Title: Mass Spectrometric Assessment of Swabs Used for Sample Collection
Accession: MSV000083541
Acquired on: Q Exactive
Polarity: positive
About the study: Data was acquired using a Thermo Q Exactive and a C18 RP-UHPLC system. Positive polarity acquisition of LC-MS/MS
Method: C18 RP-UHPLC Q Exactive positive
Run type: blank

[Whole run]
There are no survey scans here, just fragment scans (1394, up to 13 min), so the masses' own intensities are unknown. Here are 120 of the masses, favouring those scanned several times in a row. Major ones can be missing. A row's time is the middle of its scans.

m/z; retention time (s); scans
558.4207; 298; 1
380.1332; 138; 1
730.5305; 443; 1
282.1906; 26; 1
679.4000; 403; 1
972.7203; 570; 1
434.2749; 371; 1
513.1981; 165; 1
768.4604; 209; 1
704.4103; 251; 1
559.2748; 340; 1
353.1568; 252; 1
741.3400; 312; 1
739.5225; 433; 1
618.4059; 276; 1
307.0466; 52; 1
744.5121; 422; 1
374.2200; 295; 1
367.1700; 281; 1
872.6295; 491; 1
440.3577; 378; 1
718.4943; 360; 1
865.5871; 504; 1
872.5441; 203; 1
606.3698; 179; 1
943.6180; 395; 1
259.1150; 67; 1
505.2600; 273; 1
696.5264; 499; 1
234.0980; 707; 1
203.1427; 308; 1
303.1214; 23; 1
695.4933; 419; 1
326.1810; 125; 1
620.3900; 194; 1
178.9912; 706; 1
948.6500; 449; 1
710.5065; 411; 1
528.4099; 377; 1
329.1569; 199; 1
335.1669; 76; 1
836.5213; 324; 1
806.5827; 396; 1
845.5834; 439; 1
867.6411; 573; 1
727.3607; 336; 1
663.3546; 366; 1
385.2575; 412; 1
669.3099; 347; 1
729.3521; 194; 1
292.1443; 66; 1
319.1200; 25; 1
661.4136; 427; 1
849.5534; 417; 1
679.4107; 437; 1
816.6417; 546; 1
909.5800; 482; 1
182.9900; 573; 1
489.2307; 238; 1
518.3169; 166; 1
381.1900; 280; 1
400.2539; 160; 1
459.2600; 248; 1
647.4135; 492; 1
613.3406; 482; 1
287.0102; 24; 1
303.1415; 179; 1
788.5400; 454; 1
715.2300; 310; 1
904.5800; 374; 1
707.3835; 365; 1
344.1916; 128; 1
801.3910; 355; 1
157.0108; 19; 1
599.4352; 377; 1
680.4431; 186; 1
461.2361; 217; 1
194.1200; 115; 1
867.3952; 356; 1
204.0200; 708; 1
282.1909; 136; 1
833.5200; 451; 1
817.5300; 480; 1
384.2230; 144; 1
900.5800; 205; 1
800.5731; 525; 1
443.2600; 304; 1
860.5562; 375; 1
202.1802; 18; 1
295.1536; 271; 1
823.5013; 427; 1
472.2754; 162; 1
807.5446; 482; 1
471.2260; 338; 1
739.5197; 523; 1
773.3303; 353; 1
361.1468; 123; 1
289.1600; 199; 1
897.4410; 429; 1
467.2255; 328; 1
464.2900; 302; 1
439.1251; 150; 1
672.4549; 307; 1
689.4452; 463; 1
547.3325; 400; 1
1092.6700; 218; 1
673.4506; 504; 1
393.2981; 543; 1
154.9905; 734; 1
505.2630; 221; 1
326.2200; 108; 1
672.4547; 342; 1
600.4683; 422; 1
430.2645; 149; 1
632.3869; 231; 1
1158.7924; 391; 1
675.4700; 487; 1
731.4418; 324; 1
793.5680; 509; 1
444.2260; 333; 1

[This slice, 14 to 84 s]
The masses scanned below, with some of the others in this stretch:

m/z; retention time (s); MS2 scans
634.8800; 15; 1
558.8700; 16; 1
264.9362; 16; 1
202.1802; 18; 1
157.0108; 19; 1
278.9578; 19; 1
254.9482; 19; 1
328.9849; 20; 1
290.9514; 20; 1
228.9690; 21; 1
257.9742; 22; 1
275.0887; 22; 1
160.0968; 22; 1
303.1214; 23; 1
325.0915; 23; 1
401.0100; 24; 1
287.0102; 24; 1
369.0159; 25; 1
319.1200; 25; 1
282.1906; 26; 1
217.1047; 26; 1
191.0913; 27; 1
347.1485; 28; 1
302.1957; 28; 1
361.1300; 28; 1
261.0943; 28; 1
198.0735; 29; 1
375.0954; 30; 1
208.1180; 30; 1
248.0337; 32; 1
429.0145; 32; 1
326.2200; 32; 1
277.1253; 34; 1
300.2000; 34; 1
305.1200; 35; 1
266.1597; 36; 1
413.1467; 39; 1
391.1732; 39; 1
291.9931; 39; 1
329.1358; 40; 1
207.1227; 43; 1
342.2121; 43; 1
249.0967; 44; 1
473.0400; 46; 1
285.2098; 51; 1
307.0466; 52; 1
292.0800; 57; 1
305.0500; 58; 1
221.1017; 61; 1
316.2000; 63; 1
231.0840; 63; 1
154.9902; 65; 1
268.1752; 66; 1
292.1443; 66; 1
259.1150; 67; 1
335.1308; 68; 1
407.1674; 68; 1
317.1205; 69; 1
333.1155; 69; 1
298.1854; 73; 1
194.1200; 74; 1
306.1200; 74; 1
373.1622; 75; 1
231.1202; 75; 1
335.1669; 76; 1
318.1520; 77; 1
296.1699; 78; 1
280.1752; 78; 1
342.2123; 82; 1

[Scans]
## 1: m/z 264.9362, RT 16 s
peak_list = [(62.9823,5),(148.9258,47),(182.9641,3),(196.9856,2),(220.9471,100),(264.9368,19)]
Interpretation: Reads as inorganic or metal-containing ion.

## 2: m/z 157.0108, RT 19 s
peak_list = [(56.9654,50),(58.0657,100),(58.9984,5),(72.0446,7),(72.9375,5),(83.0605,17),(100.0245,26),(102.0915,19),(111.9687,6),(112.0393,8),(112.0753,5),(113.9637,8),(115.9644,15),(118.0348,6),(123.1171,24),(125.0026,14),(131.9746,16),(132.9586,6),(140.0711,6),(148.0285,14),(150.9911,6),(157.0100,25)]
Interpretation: Not annotated.

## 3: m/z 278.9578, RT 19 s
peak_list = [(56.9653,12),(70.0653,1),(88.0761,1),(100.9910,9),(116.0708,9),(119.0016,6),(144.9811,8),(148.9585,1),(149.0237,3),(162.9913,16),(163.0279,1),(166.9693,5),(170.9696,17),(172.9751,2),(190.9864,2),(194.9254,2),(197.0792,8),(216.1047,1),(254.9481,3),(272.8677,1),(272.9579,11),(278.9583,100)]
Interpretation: Low-mass fragments fit 70.0653 C4H8N+.

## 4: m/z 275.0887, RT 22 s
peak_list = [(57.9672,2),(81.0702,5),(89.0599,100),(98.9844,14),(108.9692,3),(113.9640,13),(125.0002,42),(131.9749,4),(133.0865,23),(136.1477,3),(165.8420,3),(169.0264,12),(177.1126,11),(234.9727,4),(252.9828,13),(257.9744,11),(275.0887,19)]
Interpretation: Ion C8H20O8P+, likely [M+H]+ of C8H19O8P; structure open. Class: Organic phosphoric acids and derivatives.
Possible structures for C8H19O8P [M+H]+ (probability): O=P(O)(O)OCCOCCOCCOCCO (in silico), p=17%; something else, p=83%
Peak formulas, by exact mass: 81.0702 C6H9+; 89.0599 C4H9O2+; 98.9844 H4O4P+; 125.0002 C2H6O4P+; 169.0264 C4H10O5P+; 275.0887 C8H20O8P+ (precursor)

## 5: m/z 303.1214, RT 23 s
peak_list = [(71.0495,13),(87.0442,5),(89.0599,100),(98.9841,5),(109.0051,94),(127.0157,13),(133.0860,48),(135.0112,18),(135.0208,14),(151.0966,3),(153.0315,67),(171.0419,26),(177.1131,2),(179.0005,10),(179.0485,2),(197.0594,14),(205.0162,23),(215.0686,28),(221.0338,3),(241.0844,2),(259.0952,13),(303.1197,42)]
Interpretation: Low-mass fragments fit 89.0599 C4H9O2+, 87.0442 C4H7O2+, 71.0495 C4H7O+. Often a marker: 89.0599 (polyethylene glycol unit); isomers are possible.

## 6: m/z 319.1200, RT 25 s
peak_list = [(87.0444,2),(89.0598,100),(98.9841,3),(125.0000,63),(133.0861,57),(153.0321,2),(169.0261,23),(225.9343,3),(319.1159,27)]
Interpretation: Low-mass fragments fit 89.0598 C4H9O2+. Often a marker: 89.0598 (polyethylene glycol unit); isomers are possible.

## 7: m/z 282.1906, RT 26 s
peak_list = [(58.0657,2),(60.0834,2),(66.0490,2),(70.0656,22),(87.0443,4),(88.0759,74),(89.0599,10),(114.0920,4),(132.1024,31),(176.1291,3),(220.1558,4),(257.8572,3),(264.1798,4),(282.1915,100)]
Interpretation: Ion C12H28NO6+, likely [M+H]+ of C12H27NO6; structure open.
Possible structures for C12H27NO6 [M+H]+ (probability): OCCOCCOCCOCCN(CCO)CCO, p=43%; OCCOCCNCCOCCOCCOCCO, p=10%; OCCNCCOCCOCCOCCOCCO, p=4%; 2-[2-[bis[2-(2-hydroxyethoxy)ethyl]amino]ethoxy]ethanol, OCCOCCN(CCOCCO)CCOCCO, p=3%; something else, p=40%
Peak formulas, by exact mass: 70.0656 C4H8N+; 87.0443 C4H7O2+; 88.0759 C4H10NO+; 89.0599 C4H9O2+; 114.0920 C6H12NO+; 132.1024 C6H14NO2+; 264.1798 C12H26NO5+; 282.1915 C12H28NO6+ (precursor)

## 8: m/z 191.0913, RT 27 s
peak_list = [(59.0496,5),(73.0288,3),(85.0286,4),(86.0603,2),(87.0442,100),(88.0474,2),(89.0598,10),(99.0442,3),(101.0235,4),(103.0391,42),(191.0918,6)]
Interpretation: Ion formula C8H15O5+; adduct and structure open.
Possible structures for C8H14O5 [M+H]+ (probability): 2-(1,3-dioxolan-2-ylmethoxymethyl)-1,3-dioxolane, C1COC(COCC2OCCO2)O1, p=16%; 2-[2-[2-(2-hydroxyethoxy)ethenoxy]ethenoxy]ethanol, OCCOC=COC=COCCO, p=4%; something else, p=80%
Peak formulas, by exact mass: 59.0496 C3H7O+; 87.0442 C4H7O2+; 89.0598 C4H9O2+; 103.0391 C4H7O3+; 191.0918 C8H15O5+ (precursor)

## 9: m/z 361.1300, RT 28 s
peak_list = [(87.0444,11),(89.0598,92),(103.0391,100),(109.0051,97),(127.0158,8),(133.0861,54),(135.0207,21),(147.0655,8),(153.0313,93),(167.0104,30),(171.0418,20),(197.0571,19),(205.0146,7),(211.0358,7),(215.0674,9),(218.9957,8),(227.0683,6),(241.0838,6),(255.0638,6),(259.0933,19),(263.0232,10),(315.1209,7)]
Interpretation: Low-mass fragments fit 147.0655 C6H11O4+, 103.0391 C4H7O3+, 89.0598 C4H9O2+, 87.0444 C4H7O2+. Often a marker: 89.0598 (polyethylene glycol unit); isomers are possible.

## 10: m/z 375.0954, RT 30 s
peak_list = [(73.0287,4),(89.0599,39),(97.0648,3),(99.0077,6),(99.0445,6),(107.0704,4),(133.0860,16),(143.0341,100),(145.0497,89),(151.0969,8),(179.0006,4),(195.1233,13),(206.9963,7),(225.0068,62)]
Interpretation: Ion C12H23O11S+, likely [M+H]+ of C12H22O11S; structure open.
Possible structures for C12H22O11S [M+H]+ (probability): O=C(O)CC(C(=O)OCCOCCOCCOCCO)S(=O)(=O)O (in silico), p=12%; O=C(CC(C(=O)O)S(=O)(=O)O)OCCOCCOCCOCCO (in silico), p=3%; something else, p=85%
Peak formulas, by exact mass: 89.0599 C4H9O2+; 99.0077 C4H3O3+; 99.0445 C5H7O2+; 143.0341 C6H7O4+; 145.0497 C6H9O4+; 151.0969 C6H15O4+; 195.1233 C8H19O5+; 225.0068 C6H9O7S+

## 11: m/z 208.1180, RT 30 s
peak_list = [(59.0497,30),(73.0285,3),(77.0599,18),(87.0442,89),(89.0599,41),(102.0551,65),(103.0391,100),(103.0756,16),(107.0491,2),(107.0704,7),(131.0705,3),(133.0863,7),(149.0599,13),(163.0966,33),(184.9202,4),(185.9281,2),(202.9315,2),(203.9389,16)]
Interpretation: Ion C8H18NO5+, likely [M+H]+ of C8H17NO5; structure open. Class: Carboxylic acids and derivatives.
Possible structures for C8H17NO5 [M+H]+ (probability): 2-[2-[2-(2-hydroxyethoxy)ethoxy]ethoxy]acetamide, NC(=O)COCCOCCOCCO, p=34%; 2-[2-(2-hydroxyethoxy)ethoxy]ethyl 2-aminoacetate, NCC(=O)OCCOCCOCCO, p=10%; something else, p=56%
Peak formulas, by exact mass: 59.0497 C3H7O+; 77.0599 C3H9O2+; 87.0442 C4H7O2+; 89.0599 C4H9O2+; 102.0551 C4H8NO2+; 103.0391 C4H7O3+; 103.0756 C5H11O2+; 107.0704 C4H11O3+; 163.0966 C7H15O4+

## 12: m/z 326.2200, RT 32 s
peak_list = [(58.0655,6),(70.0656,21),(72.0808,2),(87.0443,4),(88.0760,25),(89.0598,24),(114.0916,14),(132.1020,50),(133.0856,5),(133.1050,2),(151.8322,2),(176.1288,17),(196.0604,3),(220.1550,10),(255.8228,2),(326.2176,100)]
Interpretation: Low-mass fragments fit 132.1020 C6H14NO2+, 114.0916 C6H12NO+, 89.0598 C4H9O2+, 88.0760 C4H10NO+, 87.0443 C4H7O2+, 70.0656 C4H8N+, 58.0655 C3H8N+. Often a marker: 89.0598 (polyethylene glycol unit), 70.0656 (proline immonium); isomers are possible.

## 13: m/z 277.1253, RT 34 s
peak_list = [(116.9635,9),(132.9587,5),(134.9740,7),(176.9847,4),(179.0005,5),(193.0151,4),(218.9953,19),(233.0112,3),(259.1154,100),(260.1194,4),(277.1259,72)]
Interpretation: Neutral losses: H2O to 259.1154. Formula candidates: C16H21O2S+, score 0.24.

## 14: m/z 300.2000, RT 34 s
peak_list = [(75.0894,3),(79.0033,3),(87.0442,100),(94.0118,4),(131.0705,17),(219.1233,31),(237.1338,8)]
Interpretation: [M+NH4]+ of C12H26O7; a weak lead is Hexaethylene glycol, OCCOCCOCCOCCOCCOCCO or something close to it.
Possible structures for C12H26O7 [M+NH4]+ (probability): Hexaethylene glycol, OCCOCCOCCOCCOCCOCCO, p=30%; something else, p=70%
Peak formulas, by exact mass: 87.0442 C4H7O2+; 131.0705 C6H11O3+; 219.1233 C10H19O5+; 237.1338 C10H21O6+

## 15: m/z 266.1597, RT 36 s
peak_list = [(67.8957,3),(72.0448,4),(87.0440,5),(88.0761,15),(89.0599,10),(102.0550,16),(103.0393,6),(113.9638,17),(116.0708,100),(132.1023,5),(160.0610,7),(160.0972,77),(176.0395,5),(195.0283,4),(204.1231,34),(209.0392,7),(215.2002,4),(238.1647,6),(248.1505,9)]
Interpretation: Ion formula C11H24NO6+; adduct and structure open. Class: Carboxylic acids and derivatives.
Peak formulas, by exact mass: 72.0448 C3H6NO+; 87.0440 C4H7O2+; 88.0761 C4H10NO+; 89.0599 C4H9O2+; 102.0550 C4H8NO2+; 103.0393 C4H7O3+; 116.0708 C5H10NO2+; 132.1023 C6H14NO2+; 160.0972 C7H14NO3+; 204.1231 C9H18NO4+; 238.1647 C10H24NO5+; 248.1505 C11H22NO5+

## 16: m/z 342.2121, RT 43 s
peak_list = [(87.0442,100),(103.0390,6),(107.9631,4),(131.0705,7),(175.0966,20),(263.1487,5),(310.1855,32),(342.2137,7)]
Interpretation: Ion formula C14H32NO8+; adduct and structure open.
Peak formulas, by exact mass: 87.0442 C4H7O2+; 103.0390 C4H7O3+; 131.0705 C6H11O3+; 175.0966 C8H15O4+; 263.1487 C12H23O6+; 310.1855 C13H28NO7+; 342.2137 C14H32NO8+ (precursor)

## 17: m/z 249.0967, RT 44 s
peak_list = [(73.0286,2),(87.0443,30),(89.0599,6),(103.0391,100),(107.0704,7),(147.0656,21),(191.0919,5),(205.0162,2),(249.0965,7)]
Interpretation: Ion C10H17O7+, likely [M+H]+ of C10H16O7; structure open.
Possible structures for C10H16O7 [M+H]+ (probability): 1,4,7,10,13-pentaoxacyclopentadecane-2,6-dione, O=C1COCC(=O)OCCOCCOCCO1, p=19%; 1,4,7,10,13-pentaoxacyclopentadecane-2,12-dione, O=C1COCCOCCOCC(=O)OCCO1, p=4%; O=C1COCCOCCOCCOC(=O)CO1 (in silico), p=3%; O=C1COCCOCC(=O)OCCOCCO1 (in silico), p=3%; something else, p=71%
Peak formulas, by exact mass: 87.0443 C4H7O2+; 89.0599 C4H9O2+; 103.0391 C4H7O3+; 107.0704 C4H11O3+; 147.0656 C6H11O4+; 191.0919 C8H15O5+; 249.0965 C10H17O7+ (precursor)

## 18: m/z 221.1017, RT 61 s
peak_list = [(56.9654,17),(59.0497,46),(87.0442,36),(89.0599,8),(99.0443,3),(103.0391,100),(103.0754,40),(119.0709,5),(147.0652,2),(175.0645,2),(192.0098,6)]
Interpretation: Ion C9H17O6+, likely [M+H]+ of C9H16O6; structure open.
Peak formulas, by exact mass: 59.0497 C3H7O+; 87.0442 C4H7O2+; 89.0599 C4H9O2+; 103.0391 C4H7O3+; 103.0754 C5H11O2+; 119.0709 C5H11O3+

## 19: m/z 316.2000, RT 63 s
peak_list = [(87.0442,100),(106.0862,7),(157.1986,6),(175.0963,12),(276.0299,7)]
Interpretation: Low-mass fragments fit 106.0862 C4H12NO2+, 87.0442 C4H7O2+.

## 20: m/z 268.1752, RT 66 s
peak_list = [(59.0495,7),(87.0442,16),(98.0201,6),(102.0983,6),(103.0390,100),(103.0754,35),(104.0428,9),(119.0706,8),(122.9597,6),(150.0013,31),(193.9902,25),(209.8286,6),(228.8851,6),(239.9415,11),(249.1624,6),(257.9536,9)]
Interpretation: Ion C11H26NO6+, likely [M+NH4]+ of C11H22O6; structure open.
Peak formulas, by exact mass: 59.0495 C3H7O+; 87.0442 C4H7O2+; 103.0390 C4H7O3+; 103.0754 C5H11O2+; 119.0706 C5H11O3+

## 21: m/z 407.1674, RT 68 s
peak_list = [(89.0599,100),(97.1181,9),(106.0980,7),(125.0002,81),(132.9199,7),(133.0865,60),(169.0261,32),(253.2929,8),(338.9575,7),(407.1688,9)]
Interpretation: Ion C14H32O11P+, likely [M+H]+ of C14H31O11P; structure open. Class: Organic phosphoric acids and derivatives.
Possible structures for C14H31O11P [M+H]+ (probability): O=P(O)(O)OCCOCCOCCOCCOCCOCCOCCO (in silico), p=20%; something else, p=80%
Peak formulas, by exact mass: 89.0599 C4H9O2+; 125.0002 C2H6O4P+; 169.0261 C4H10O5P+; 407.1688 C14H32O11P+ (precursor)

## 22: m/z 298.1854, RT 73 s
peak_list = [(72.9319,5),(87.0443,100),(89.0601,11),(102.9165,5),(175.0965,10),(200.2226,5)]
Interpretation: Ion C12H28NO7+, likely [M+NH4]+ of C12H24O7; structure open.
Possible structures for C12H24O7 [M+NH4]+ (probability): O=CCOCCOCCOCCOCCOCCO, p=9%; 1,4,7,10,13,16-hexaoxacyclooctadecan-2-ol, OC1COCCOCCOCCOCCOCCO1, p=6%; something else, p=85%
Peak formulas, by exact mass: 87.0443 C4H7O2+; 89.0601 C4H9O2+

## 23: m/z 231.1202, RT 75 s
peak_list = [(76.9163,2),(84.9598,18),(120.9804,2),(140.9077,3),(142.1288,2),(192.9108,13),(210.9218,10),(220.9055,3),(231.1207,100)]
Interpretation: Reads as inorganic or metal-containing ion.

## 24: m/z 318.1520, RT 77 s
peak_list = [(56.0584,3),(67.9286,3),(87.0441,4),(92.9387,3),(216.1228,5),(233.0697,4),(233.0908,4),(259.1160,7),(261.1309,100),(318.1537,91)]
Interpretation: Ion C12H25NNaO7+, likely [M+Na]+ of C12H25NO7; structure open. Class: Carboxylic acids and derivatives. This ion alone may not settle the call.
Peak formulas, by exact mass: 87.0441 C4H7O2+; 216.1228 C10H18NO4+; 259.1160 C10H20NaO6+; 261.1309 C10H22NaO6+; 318.1537 C12H25NNaO7+ (precursor)

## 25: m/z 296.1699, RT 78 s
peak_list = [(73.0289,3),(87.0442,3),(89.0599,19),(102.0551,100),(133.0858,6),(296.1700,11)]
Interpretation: Appears at about the same time as scan 24, and the two masses fit one molecule, C12H25NO7, as [M+Na]+ there and [M+H]+ here. The ion is then C12H26NO7+.
Peak formulas, by exact mass: 89.0599 C4H9O2+; 102.0551 C4H8NO2+; 296.1700 C12H26NO7+ (precursor)

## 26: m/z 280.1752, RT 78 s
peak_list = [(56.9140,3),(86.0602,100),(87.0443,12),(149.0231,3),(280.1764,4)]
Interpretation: Best ion formula, uncertain: C12H26NO6+.
Possible structures for C12H25NO6 [M+H]+ (probability): NCCCC(=O)OCCOCCOCCOCCO, p=7%; 4-[2-[2-[2-(2-hydroxyethoxy)ethoxy]ethoxy]ethoxy]butanamide, NC(=O)CCCOCCOCCOCCOCCO, p=4%; something else, p=89%
Peak formulas, by exact mass: 86.0602 C4H8NO+; 87.0443 C4H7O2+; 280.1764 C12H26NO6+ (precursor)

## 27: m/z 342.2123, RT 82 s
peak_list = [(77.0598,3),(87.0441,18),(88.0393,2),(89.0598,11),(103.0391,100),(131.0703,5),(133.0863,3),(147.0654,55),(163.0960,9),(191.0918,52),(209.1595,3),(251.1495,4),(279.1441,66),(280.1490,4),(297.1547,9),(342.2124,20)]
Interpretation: Ion C14H32NO8+, likely [M+NH4]+ of C14H28O8; structure open.
Possible structures for C14H28O8 [M+NH4]+ (probability): CCOC(=O)COCCOCCOCCOCCOCCO, p=7%; CCOC(COCCOCCOCCOCC(=O)O)OCC (in silico), p=5%; something else, p=88%
Peak formulas, by exact mass: 87.0441 C4H7O2+; 89.0598 C4H9O2+; 103.0391 C4H7O3+; 131.0703 C6H11O3+; 147.0654 C6H11O4+; 163.0960 C7H15O4+; 251.1495 C11H23O6+; 279.1441 C12H23O7+; 297.1547 C12H25O8+; 342.2124 C14H32NO8+ (precursor)

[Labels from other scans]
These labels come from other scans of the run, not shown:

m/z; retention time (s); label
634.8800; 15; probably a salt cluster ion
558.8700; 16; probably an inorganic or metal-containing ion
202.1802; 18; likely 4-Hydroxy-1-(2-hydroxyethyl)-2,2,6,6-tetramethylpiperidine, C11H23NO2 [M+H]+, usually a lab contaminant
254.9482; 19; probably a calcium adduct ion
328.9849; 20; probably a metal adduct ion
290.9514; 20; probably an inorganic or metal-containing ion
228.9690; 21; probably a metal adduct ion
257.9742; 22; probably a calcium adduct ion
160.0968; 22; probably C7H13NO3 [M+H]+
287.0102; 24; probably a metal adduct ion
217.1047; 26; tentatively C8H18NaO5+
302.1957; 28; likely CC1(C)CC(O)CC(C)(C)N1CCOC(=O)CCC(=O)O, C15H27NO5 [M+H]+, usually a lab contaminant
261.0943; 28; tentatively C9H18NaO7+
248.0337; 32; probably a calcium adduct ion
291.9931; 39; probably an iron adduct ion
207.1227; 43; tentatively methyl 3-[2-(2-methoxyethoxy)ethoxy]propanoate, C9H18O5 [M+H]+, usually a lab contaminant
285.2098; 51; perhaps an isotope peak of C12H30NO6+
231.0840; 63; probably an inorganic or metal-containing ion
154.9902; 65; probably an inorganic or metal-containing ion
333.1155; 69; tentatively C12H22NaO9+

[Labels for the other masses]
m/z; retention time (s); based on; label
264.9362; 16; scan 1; probably an inorganic or metal-containing ion
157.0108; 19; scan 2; unknown
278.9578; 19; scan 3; unknown
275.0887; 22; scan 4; probably C8H19O8P [M+H]+
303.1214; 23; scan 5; unknown
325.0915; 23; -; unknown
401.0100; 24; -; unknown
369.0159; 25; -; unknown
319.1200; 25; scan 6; unknown
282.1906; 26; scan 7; probably C12H27NO6 [M+H]+
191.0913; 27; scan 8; C8H15O5+
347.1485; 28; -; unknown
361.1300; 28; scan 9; unknown
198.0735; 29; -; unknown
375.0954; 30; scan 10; probably C12H22O11S [M+H]+
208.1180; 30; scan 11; probably C8H17NO5 [M+H]+
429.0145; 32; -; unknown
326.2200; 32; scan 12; unknown
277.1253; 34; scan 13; unknown
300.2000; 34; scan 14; tentatively Hexaethylene glycol or an isomer, C12H26O7 [M+NH4]+, usually a lab contaminant
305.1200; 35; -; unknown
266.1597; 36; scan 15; C11H24NO6+
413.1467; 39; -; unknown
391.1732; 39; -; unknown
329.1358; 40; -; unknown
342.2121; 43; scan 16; C14H32NO8+
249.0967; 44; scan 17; probably C10H16O7 [M+H]+
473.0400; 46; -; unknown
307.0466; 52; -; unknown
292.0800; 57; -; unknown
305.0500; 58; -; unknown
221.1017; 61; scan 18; probably C9H16O6 [M+H]+
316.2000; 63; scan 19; unknown
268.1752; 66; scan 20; probably C11H22O6 [M+NH4]+
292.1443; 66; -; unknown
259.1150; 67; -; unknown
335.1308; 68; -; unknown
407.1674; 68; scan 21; probably C14H31O11P [M+H]+
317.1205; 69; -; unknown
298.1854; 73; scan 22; probably C12H24O7 [M+NH4]+
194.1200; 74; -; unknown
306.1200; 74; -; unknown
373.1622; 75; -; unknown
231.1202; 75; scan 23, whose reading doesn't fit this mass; unknown
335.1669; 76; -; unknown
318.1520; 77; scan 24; probably C12H25NO7 [M+Na]+
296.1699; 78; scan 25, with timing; probably [M+H]+ of the molecule that gives 318.1520 (C12H25NO7)
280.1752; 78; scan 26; tentatively C12H26NO6+
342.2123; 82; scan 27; probably C14H28O8 [M+NH4]+

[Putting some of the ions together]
- At 77 s, 2 masses probably come from one molecule, C12H25NO7: 318.1520 [M+Na]+ and 296.1699 [M+H]+.